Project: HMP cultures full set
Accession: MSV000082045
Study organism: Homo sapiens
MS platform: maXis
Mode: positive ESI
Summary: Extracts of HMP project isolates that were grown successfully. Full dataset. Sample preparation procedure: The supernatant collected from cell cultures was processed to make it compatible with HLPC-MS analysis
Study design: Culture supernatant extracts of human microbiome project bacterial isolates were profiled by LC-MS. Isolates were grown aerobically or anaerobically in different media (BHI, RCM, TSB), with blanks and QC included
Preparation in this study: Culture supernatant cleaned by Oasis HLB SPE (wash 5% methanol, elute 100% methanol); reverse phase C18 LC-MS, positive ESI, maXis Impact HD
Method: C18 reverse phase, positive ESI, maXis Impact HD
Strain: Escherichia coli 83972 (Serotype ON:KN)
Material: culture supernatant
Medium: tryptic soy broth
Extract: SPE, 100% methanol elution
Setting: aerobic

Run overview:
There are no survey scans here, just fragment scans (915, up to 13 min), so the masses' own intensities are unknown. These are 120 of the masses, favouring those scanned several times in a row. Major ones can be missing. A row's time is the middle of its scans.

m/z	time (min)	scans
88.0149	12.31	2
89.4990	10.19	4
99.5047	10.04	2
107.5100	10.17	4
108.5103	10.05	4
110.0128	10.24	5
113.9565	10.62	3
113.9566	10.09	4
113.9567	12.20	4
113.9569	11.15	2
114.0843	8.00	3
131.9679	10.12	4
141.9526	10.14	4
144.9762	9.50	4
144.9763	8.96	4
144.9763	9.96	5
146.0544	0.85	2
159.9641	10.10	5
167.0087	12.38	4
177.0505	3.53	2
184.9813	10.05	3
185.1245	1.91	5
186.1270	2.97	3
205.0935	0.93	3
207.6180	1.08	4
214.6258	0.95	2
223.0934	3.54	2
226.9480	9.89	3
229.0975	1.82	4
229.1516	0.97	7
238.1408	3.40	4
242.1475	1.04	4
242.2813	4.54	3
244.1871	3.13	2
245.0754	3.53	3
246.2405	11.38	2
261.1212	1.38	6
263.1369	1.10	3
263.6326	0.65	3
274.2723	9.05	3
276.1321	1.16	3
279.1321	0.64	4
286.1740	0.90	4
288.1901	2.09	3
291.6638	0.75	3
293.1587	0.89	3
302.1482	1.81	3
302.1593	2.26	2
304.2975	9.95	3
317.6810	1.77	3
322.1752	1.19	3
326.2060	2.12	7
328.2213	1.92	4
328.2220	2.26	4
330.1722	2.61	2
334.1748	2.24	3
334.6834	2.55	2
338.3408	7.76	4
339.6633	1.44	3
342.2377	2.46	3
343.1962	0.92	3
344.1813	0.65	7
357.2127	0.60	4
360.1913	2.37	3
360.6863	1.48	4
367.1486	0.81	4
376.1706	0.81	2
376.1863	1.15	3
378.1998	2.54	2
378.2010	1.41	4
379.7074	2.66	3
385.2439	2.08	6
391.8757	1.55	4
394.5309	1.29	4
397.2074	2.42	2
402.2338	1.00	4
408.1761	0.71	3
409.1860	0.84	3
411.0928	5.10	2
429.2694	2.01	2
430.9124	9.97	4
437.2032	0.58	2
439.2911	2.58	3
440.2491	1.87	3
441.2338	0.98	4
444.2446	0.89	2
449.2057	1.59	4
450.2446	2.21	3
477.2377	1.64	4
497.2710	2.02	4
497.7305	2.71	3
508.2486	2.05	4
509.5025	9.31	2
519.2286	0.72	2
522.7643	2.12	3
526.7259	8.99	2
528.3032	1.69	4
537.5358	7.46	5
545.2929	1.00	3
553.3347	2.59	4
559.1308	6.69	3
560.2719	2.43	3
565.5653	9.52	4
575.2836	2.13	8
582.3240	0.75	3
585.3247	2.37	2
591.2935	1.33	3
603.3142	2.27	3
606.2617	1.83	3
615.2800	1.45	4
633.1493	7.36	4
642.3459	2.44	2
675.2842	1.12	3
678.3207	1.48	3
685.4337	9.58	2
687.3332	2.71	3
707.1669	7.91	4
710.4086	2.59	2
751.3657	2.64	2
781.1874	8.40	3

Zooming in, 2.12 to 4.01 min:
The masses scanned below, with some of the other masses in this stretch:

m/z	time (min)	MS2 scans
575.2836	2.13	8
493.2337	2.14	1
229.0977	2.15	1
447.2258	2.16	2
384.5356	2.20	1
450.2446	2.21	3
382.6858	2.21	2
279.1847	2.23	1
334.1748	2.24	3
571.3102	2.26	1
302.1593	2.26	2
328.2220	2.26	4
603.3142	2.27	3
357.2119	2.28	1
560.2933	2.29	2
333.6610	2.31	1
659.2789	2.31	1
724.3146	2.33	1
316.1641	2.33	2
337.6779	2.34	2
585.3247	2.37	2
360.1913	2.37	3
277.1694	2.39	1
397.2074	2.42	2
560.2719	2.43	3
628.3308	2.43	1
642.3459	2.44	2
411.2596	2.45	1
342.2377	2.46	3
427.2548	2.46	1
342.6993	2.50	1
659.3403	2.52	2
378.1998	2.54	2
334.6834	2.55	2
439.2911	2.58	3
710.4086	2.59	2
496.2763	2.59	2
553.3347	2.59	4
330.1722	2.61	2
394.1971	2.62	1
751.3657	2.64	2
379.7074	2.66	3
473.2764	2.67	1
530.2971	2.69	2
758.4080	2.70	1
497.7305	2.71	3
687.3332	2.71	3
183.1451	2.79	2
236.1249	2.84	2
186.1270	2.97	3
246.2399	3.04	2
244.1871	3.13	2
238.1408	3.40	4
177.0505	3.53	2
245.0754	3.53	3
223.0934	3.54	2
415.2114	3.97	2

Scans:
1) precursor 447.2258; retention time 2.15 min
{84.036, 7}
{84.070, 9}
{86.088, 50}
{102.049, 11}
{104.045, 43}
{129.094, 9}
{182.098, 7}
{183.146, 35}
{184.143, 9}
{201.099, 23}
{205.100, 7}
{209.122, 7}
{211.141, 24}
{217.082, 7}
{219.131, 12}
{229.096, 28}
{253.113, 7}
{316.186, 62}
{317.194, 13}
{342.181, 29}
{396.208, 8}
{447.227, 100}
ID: Ion formula probably C19H35N4O6S+.
Peak assignments: 182.098 C10H16NS+; 184.143 C9H18N3O+; 201.099 C7H13N4O3+; 211.141 C6H19N4O4+; 217.082 C8H13N2O5+; 253.113 C7H17N4O6+; 316.186 C14H26N3O5+; 317.194 C16H29O6+; 447.227 C19H35N4O6S+ precursor

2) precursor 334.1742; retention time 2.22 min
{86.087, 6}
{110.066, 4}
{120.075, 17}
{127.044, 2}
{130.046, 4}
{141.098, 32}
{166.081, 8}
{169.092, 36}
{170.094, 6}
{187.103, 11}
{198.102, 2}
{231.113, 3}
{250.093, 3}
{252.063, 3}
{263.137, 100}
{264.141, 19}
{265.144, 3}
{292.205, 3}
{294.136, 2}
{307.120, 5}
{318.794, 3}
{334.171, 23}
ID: Ion formula C17H24N3O4+; adduct and structure open. This scan alone may not settle the call.

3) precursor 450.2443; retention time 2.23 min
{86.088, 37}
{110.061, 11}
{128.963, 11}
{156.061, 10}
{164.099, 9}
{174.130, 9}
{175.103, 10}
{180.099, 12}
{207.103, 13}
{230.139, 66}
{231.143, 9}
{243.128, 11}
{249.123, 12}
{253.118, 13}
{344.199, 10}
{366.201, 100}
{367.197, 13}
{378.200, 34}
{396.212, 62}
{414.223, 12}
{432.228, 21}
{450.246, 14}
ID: Neutral losses: 2 H2O to 414.223, 3 H2O to 396.212.

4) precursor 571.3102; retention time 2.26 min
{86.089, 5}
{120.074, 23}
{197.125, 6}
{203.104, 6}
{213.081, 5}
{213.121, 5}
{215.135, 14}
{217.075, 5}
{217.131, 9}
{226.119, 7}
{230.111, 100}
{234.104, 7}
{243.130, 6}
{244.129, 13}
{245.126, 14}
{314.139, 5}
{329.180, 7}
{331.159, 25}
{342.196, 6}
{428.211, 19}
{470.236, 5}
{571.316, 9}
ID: C25H43N6O9+; most likely C25H42N6O9 as [M+H]+. No structure assigned. This scan alone may not settle the call.
Peak assignments: 197.125 C5H17N4O4+; 203.104 C9H11N6+; 213.081 C4H13N4O6+; 217.075 C15H9N2+; 226.119 C10H16N3O3+; 230.111 C7H14N6O3+•; 243.130 C6H19N4O6+; 244.129 C10H18N3O4+; 331.159 C13H23N4O6+; 342.196 C11H28N5O7+; 428.211 C18H30N5O7+

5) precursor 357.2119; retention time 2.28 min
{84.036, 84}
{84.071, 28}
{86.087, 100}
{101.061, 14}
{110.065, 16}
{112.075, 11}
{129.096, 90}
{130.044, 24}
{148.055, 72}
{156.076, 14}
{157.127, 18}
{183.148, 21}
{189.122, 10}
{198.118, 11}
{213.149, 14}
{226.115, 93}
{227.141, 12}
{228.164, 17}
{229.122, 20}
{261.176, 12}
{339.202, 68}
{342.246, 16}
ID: Ion formula C16H29N4O5+; adduct and structure open. This scan alone may not settle the call. Much of the strong signal is not assigned to this ion.

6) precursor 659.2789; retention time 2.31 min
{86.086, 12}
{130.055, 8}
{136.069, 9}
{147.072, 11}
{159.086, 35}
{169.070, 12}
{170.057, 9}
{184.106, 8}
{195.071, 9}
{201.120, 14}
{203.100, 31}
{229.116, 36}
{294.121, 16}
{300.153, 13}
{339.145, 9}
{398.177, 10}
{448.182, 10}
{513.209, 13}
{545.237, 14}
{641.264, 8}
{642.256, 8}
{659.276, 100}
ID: Tentatively NC(=O)CCC(NC(=O)C(CC(=O)O)NC(=O)C(Cc1c[nH]c2ccccc12)NC(=O)C1CCCN1C(=O)C(N)CC(N)=O)C(=O)O or a related isomer (C29H38N8O10, [M+H]+). Class: Polypeptides. This scan alone may not settle the call.
Peak assignments: 169.070 C5H13O6+; 170.057 C6H8N3O3+; 184.106 C6H12N6O+•; 195.071 C4H11N4O5+; 641.264 C29H37N8O9+ loss of H2O; 659.276 C29H39N8O10+ precursor

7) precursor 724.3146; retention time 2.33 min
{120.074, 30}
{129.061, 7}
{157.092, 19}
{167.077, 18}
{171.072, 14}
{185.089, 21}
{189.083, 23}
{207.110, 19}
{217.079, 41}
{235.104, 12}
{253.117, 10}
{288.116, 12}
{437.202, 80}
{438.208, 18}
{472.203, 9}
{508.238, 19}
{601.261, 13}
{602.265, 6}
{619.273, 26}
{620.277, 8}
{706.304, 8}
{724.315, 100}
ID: C31H46N7O13+; most likely C31H45N7O13 as [M+H]+. No structure assigned. Class: Polypeptides.
Ranked candidates for C31H45N7O13 [M+H]+: CC(NC(=O)C(CCC(=O)O)NC(=O)C(N)CO)C(=O)N1CCCC1C(=O)NC(CO)C(=O)NC(Cc1ccccc1)C(=O)NC(CO)C(=O)O (in silico) 16%; CC(NC(=O)C(CO)NC(=O)C(N)CCC(=O)O)C(=O)N1CCCC1C(=O)NC(CO)C(=O)NC(Cc1ccccc1)C(=O)NC(CO)C(=O)O (in silico) 4%; not listed 80%
Peak assignments: 217.079 C6H11N5O4+•; 253.117 C12H17N2O4+; 619.273 C28H39N6O10+; 706.304 C31H44N7O12+ loss of H2O; 724.315 C31H46N7O13+ precursor

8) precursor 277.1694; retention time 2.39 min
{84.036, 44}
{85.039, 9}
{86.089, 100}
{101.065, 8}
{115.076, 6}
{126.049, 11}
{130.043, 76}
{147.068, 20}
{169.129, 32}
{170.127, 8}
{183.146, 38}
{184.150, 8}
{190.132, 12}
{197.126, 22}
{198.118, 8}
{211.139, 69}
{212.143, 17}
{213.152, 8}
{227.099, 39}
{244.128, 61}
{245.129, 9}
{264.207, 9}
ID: Ion formula probably C19H21N2+. This scan alone may not settle the call. Much of the strong signal is not assigned to this ion.

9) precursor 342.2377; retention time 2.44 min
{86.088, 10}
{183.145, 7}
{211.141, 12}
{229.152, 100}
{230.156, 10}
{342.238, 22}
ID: Ion formula C17H32N3O4+; adduct and structure open. This scan alone may not settle the call. Much of the strong signal is not assigned to this ion.

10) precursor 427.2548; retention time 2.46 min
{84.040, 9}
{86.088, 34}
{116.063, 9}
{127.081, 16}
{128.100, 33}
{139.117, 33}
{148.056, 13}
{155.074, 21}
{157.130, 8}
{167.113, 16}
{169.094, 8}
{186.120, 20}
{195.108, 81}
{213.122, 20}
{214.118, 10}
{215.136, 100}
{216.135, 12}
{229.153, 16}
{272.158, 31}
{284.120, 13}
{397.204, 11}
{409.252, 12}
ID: Ion formula C20H35N4O6+; adduct and structure open. This scan alone may not settle the call. Much of the strong signal is not assigned to this ion.

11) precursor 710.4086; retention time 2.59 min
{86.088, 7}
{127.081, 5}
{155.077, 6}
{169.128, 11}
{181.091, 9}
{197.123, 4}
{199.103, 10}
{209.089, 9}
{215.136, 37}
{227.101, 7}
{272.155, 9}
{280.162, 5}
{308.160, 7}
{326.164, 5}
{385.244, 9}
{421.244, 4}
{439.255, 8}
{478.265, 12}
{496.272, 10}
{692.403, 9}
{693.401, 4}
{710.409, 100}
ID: Tentatively CC(C)CC(NC(=O)C(NC(=O)C1CCCN1C(=O)C(N)CCC(=O)O)C(C)C)C(=O)NCC(=O)N1CCCC1C(=O)NC(C(=O)O)C(C)C or a related isomer (C33H55N7O10, [M+H]+). Class: Polypeptides.
Peak assignments: 199.103 C4H15N4O5+; 272.155 C7H22N5O6+; 693.401 C33H55N7O9+•; 710.409 C33H56N7O10+ precursor

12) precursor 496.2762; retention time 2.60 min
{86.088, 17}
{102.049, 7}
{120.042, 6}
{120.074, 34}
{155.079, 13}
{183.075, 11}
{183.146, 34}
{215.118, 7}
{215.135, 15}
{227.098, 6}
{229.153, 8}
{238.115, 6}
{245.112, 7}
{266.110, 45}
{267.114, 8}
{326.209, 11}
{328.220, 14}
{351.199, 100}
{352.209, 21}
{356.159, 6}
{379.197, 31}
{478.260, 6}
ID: C23H38N5O7+; most likely C23H37N5O7 as [M+H]+. No structure assigned. Class: Polypeptides. This scan alone may not settle the call.
Ranked candidates for C23H37N5O7 [M+H]+: CCC(C)C(NC(=O)C1CCCN1C(=O)CNC(=O)C1CCC(=O)N1)C(=O)NC(C(=O)O)C(C)C (in silico) 13%; CC(C)CC(NC(=O)C1CCCN1C(=O)CNC(=O)C1CCC(=O)N1)C(=O)NC(C(=O)O)C(C)C (in silico) 3%; not listed 84%
Peak assignments: 155.079 C5H9N5O+•; 183.075 C8H11N2O3+; 215.118 C13H15N2O+; 227.098 C5H15N4O6+; 229.153 C11H21N2O3+; 238.115 C6H16N5O5+; 245.112 C10H17N2O5+; 379.197 C18H27N4O5+

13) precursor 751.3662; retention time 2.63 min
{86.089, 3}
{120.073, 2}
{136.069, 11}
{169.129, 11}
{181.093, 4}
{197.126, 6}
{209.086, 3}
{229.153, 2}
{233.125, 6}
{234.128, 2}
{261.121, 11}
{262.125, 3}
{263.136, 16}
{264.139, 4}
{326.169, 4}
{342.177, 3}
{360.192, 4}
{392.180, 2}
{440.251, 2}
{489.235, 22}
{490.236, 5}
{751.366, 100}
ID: Ion formula probably C38H51N6O10+.
Ranked candidates for C38H50N6O10 [M+H]+: CC(C)C(NC(=O)C(N)Cc1ccc(O)cc1)C(=O)N1CCCC1C(=O)NC(CCC(=O)O)C(=O)N1CCCC1C(=O)NC(Cc1ccccc1)C(=O)O 15%; CC(C)C(NC(=O)C1CCCN1C(=O)C(N)Cc1ccc(O)cc1)C(=O)NC(CCC(=O)O)C(=O)N1CCCC1C(=O)NC(Cc1ccccc1)C(=O)O 15%; not listed 70%
Peak assignments: 181.093 C4H13N4O4+; 209.086 C5H13N4O5+; 229.153 C11H21N2O3+; 233.125 C8H17N4O4+; 326.169 C15H24N3O5+; 360.192 C19H26N3O4+; 392.180 C19H26N3O6+; 751.366 C38H51N6O10+ precursor

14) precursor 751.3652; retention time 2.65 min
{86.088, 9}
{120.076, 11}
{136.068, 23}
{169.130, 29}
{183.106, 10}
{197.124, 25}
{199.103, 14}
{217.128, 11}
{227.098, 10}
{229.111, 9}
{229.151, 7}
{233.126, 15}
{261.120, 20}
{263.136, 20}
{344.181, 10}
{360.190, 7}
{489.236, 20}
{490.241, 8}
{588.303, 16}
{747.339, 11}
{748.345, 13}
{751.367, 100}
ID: C38H51N6O10+; most likely C38H50N6O10 as [M+H]+. No structure assigned. This scan alone may not settle the call.
Ranked candidates for C38H50N6O10 [M+H]+: CC(C)C(NC(=O)C(N)Cc1ccc(O)cc1)C(=O)N1CCCC1C(=O)NC(CCC(=O)O)C(=O)N1CCCC1C(=O)NC(Cc1ccccc1)C(=O)O 10%; CC(C)C(NC(=O)C1CCCN1C(=O)C(N)Cc1ccc(O)cc1)C(=O)NC(CCC(=O)O)C(=O)N1CCCC1C(=O)NC(Cc1ccccc1)C(=O)O 9%; not listed 81%
Peak assignments: 120.076 C3H10N3O2+; 197.124 C5H17N4O4+; 199.103 C4H15N4O5+; 217.128 C8H17N4O3+; 227.098 C5H15N4O6+; 344.181 C15H26N3O6+; 360.190 C19H26N3O4+; 751.367 C38H51N6O10+ precursor

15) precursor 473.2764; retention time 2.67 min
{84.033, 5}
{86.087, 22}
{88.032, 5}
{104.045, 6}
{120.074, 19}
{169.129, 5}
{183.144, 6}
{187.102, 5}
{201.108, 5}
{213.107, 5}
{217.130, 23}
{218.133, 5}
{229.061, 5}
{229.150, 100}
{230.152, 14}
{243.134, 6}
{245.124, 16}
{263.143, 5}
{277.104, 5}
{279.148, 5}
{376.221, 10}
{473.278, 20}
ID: Ion formula C25H37N4O5+; adduct and structure open. This scan alone may not settle the call. Much of the strong signal is not assigned to this ion.

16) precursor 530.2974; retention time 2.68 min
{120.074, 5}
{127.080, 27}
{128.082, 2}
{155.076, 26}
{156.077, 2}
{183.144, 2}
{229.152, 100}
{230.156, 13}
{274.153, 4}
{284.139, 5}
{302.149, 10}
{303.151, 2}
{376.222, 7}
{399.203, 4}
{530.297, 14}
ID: Tentatively CCC(C)C(NC(=O)C1CCCN1C(=O)C(Cc1ccccc1)NC(=O)C1CCCN1C(=O)CN)C(=O)O or a related isomer (C27H39N5O6, [M+H]+). Class: Polypeptides.
Ranked candidates for C27H39N5O6 [M+H]+: CCC(C)C(NC(=O)C1CCCN1C(=O)C(Cc1ccccc1)NC(=O)C1CCCN1C(=O)CN)C(=O)O 23%; CC(C)CC(NC(=O)C1CCCN1C(=O)C(Cc1ccccc1)NC(=O)C1CCCN1C(=O)CN)C(=O)O 17%; CCC(C)C(NC(=O)C1CCCN1C(=O)C(Cc1ccccc1)NC(=O)CNC(=O)C1CCCN1)C(=O)O (in silico) 3%; not listed 57%
Peak assignments: 284.139 C16H18N3O2+; 302.149 C16H20N3O3+; 376.222 C20H30N3O4+; 530.297 C27H40N5O6+ precursor

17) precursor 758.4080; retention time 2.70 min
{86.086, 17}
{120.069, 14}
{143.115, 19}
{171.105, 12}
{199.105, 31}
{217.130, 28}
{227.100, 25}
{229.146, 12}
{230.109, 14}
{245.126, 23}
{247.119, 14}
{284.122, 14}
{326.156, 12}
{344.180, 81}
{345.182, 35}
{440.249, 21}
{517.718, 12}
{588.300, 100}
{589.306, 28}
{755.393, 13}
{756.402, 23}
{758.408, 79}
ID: C37H56N7O10+; most likely C37H55N7O10 as [M+H]+. No structure assigned. Class: Carboxylic acids and derivatives. This scan alone may not settle the call.
Ranked candidates for C37H55N7O10 [M+H]+: CC(NC(=O)C(N)C(C)C)C(=O)N1CCCC1C(=O)NC(Cc1ccccc1)C(=O)N1CCCC1C(=O)NC(CCC(=O)O)C(=O)NC(C(=O)O)C(C)C (in silico) 18%; not listed 82%
Peak assignments: 120.069 C7H8N2+•; 171.105 C12H13N+•; 199.105 C7H13N5O2+•; 758.408 C37H56N7O10+ precursor

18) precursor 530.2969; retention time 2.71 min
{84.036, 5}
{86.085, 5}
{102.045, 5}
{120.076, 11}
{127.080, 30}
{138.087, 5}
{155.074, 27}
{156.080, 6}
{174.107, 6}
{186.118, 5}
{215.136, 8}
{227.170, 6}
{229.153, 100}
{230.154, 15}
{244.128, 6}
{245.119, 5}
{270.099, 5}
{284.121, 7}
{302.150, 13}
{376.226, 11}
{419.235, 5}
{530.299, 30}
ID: C27H40N5O6+; most likely C27H39N5O6 as [M+H]+. No structure assigned. Class: Polypeptides. This scan alone may not settle the call.
Ranked candidates for C27H39N5O6 [M+H]+: CCC(C)C(NC(=O)C1CCCN1C(=O)C(Cc1ccccc1)NC(=O)C1CCCN1C(=O)CN)C(=O)O 44%; CC(C)CC(NC(=O)C1CCCN1C(=O)C(Cc1ccccc1)NC(=O)C1CCCN1C(=O)CN)C(=O)O 19%; not listed 37%
Peak assignments: 120.076 C3H10N3O2+; 138.087 C3H12N3O3+; 244.128 C10H18N3O4+; 302.150 C16H20N3O3+; 376.226 C25H30NO2+; 530.299 C27H40N5O6+ precursor

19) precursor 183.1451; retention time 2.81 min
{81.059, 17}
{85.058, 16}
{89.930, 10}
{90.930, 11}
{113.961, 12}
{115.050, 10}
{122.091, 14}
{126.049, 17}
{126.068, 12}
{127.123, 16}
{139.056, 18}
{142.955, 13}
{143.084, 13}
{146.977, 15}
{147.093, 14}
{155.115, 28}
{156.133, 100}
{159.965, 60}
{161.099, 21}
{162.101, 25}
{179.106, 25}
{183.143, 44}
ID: Neutral losses: HCN to 156.133.

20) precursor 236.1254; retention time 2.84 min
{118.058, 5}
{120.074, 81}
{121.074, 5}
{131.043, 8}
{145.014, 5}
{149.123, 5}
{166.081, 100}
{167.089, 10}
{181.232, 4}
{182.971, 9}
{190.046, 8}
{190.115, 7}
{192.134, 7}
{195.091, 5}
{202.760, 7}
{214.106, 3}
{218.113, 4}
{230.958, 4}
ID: Ion formula probably C11H19NNaO3+. This ion alone may not settle the call. Much of the strong signal is not assigned to this ion.

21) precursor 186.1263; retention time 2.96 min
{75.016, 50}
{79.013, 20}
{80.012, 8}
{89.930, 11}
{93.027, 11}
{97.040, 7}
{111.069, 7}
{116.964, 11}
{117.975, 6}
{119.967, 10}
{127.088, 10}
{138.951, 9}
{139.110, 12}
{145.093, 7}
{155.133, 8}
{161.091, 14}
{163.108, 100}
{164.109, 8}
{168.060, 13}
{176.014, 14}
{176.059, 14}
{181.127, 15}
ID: Unassigned.

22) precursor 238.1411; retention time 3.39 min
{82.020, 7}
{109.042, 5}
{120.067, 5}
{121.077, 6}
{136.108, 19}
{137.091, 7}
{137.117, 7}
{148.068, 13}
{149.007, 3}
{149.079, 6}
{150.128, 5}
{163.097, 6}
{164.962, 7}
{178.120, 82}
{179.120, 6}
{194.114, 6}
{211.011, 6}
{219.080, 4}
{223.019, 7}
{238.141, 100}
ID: Ion formula probably C11H21NNaO3+. This scan alone may not settle the call.
Peak assignments: 136.108 C7H15NNa+; 150.128 C10H16N+; 178.120 C9H17NNaO+ loss of C2H4O2; 194.114 C9H17NNaO2+ loss of C2H4O; 238.141 C11H21NNaO3+ precursor

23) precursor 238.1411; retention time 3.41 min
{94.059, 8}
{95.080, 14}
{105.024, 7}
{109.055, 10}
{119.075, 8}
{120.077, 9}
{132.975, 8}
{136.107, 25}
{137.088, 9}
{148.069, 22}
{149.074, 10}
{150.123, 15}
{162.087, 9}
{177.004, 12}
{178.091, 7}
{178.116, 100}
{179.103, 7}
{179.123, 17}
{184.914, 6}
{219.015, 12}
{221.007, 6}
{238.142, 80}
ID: Ion formula probably C11H21NNaO3+. This scan alone may not settle the call. Much of the strong signal is not assigned to this ion.

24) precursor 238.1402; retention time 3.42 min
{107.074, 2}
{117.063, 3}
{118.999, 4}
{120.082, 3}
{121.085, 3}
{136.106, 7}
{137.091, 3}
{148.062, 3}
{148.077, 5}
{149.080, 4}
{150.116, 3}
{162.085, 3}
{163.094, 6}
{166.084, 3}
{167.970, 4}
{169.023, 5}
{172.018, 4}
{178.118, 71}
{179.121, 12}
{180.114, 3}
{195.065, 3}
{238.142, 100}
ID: Ion formula probably C11H21NNaO3+. This scan alone may not settle the call.

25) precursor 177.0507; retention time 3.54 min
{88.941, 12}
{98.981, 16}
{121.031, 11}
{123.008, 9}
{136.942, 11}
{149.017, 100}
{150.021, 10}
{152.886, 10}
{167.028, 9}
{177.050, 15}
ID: Ion formula probably C8H10NaO3+. The call may need more than this one scan. Much of the strong signal is not assigned to this ion.

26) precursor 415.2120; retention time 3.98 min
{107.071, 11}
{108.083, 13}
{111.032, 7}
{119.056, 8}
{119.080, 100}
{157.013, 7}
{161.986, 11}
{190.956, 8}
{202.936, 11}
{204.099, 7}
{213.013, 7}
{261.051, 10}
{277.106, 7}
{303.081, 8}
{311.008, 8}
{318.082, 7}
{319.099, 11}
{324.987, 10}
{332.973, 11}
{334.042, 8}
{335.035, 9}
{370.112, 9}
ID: Ion formula probably C24H31O6+. This scan alone may not settle the call. Much of the strong signal is not assigned to this ion.

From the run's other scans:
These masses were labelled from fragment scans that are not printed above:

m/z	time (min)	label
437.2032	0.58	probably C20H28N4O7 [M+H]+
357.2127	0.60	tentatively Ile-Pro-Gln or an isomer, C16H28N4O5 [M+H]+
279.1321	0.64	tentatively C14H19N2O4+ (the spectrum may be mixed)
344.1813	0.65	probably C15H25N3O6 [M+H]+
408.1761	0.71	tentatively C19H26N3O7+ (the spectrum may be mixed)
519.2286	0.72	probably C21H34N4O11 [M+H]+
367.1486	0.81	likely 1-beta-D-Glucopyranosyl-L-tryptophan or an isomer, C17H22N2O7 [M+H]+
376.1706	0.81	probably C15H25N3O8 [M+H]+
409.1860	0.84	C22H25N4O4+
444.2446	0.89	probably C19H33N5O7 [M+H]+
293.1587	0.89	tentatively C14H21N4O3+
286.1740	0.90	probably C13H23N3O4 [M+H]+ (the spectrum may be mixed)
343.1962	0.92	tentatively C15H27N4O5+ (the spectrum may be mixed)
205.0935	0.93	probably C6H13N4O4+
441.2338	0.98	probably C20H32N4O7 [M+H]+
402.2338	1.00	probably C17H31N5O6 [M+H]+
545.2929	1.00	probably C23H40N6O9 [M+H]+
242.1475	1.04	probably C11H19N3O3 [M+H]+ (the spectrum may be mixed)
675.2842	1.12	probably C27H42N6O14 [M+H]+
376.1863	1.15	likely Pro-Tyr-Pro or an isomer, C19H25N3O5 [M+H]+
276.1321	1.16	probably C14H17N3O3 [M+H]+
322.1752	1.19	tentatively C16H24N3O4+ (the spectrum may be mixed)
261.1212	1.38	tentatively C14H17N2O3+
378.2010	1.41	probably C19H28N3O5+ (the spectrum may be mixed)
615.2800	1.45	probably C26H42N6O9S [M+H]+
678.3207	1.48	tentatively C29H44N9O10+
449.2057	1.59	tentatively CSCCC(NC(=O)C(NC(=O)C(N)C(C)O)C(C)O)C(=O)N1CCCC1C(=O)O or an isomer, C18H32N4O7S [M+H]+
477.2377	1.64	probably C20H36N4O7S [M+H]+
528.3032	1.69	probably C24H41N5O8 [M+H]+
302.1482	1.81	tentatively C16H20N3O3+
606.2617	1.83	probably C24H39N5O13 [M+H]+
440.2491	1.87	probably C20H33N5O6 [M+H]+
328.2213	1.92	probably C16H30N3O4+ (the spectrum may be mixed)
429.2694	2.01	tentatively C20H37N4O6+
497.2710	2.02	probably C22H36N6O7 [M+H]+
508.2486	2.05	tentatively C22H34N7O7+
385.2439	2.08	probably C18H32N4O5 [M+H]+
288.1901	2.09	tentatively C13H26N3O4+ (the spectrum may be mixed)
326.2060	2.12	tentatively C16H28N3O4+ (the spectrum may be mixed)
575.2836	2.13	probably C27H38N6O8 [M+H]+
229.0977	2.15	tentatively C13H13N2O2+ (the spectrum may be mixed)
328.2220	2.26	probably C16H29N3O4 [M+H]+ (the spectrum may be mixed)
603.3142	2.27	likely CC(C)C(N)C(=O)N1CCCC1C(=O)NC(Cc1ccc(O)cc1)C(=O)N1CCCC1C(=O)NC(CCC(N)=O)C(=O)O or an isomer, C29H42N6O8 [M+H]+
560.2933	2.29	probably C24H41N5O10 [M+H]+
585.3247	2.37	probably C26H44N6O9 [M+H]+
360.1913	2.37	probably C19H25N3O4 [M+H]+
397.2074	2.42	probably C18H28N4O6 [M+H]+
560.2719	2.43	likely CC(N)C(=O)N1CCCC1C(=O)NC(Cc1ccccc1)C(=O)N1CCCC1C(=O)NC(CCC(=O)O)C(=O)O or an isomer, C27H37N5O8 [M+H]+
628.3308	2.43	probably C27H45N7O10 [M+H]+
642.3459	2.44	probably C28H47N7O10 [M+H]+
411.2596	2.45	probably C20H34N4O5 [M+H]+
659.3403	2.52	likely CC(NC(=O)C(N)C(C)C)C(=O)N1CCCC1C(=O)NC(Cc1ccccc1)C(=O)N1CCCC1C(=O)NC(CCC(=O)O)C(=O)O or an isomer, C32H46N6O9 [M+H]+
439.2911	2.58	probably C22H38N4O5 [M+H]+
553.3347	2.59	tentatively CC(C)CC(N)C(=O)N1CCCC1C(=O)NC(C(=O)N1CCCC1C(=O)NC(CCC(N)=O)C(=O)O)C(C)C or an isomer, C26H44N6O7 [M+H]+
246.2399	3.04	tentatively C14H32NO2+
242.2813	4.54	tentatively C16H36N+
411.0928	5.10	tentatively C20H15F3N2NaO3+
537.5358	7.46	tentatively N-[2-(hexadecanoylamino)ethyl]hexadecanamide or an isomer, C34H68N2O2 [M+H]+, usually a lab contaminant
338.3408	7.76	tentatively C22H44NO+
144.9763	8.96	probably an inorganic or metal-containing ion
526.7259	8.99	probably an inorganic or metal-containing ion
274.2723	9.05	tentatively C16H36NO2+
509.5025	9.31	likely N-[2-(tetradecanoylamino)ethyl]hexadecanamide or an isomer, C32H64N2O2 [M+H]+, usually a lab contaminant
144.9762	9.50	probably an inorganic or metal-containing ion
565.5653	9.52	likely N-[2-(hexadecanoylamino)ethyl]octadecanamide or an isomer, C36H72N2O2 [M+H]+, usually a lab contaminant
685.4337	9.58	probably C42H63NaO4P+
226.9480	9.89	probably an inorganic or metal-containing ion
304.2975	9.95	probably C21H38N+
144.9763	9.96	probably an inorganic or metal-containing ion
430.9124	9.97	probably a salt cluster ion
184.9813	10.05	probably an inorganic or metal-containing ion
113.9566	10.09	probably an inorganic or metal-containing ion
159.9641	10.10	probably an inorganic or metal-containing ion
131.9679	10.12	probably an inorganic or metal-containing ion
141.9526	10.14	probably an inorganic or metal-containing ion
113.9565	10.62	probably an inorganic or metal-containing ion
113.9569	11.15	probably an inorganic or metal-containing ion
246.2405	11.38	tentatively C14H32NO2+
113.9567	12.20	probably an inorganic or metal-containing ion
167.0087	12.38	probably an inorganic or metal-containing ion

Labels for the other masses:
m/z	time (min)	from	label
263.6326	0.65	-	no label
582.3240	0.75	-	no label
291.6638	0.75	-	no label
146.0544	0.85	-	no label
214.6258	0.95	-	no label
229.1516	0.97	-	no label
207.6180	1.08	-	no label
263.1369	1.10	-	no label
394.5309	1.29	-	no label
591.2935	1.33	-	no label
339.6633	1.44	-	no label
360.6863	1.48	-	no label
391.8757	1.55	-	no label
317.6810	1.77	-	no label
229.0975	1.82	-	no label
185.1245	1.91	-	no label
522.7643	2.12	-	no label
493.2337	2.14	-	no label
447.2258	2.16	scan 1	tentatively C19H35N4O6S+
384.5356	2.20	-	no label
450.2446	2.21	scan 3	no label
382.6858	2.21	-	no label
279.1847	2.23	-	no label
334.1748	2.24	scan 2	probably C17H24N3O4+
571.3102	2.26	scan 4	probably C25H42N6O9 [M+H]+
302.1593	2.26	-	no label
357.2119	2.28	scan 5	probably C16H29N4O5+ (the spectrum may be mixed)
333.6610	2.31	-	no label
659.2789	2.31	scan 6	tentatively NC(=O)CCC(NC(=O)C(CC(=O)O)NC(=O)C(Cc1c[nH]c2ccccc12)NC(=O)C1CCCN1C(=O)C(N)CC(N)=O)C(=O)O or an isomer, C29H38N8O10 [M+H]+
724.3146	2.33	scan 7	probably C31H45N7O13 [M+H]+
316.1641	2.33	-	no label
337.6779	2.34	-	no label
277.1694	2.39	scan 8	tentatively C19H21N2+ (the spectrum may be mixed)
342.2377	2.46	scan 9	probably C17H32N3O4+ (the spectrum may be mixed)
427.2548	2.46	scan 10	probably C20H35N4O6+ (the spectrum may be mixed)
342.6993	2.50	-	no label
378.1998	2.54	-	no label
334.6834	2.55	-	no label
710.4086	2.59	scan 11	tentatively CC(C)CC(NC(=O)C(NC(=O)C1CCCN1C(=O)C(N)CCC(=O)O)C(C)C)C(=O)NCC(=O)N1CCCC1C(=O)NC(C(=O)O)C(C)C or an isomer, C33H55N7O10 [M+H]+
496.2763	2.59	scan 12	probably C23H37N5O7 [M+H]+
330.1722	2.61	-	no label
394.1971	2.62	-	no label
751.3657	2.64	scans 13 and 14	probably C38H50N6O10 [M+H]+
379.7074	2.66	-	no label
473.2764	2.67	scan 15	probably C25H37N4O5+ (the spectrum may be mixed)
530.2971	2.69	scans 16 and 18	tentatively CCC(C)C(NC(=O)C1CCCN1C(=O)C(Cc1ccccc1)NC(=O)C1CCCN1C(=O)CN)C(=O)O or an isomer, C27H39N5O6 [M+H]+
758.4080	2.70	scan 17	probably C37H55N7O10 [M+H]+
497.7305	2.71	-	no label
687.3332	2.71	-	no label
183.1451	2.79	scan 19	no label
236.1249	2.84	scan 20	tentatively C11H19NNaO3+ (the spectrum may be mixed)
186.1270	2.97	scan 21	no label
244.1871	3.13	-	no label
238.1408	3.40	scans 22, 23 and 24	tentatively C11H21NNaO3+
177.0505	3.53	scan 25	tentatively C8H10NaO3+ (the spectrum may be mixed)
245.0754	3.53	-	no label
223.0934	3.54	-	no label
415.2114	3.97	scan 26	tentatively C24H31O6+ (the spectrum may be mixed)
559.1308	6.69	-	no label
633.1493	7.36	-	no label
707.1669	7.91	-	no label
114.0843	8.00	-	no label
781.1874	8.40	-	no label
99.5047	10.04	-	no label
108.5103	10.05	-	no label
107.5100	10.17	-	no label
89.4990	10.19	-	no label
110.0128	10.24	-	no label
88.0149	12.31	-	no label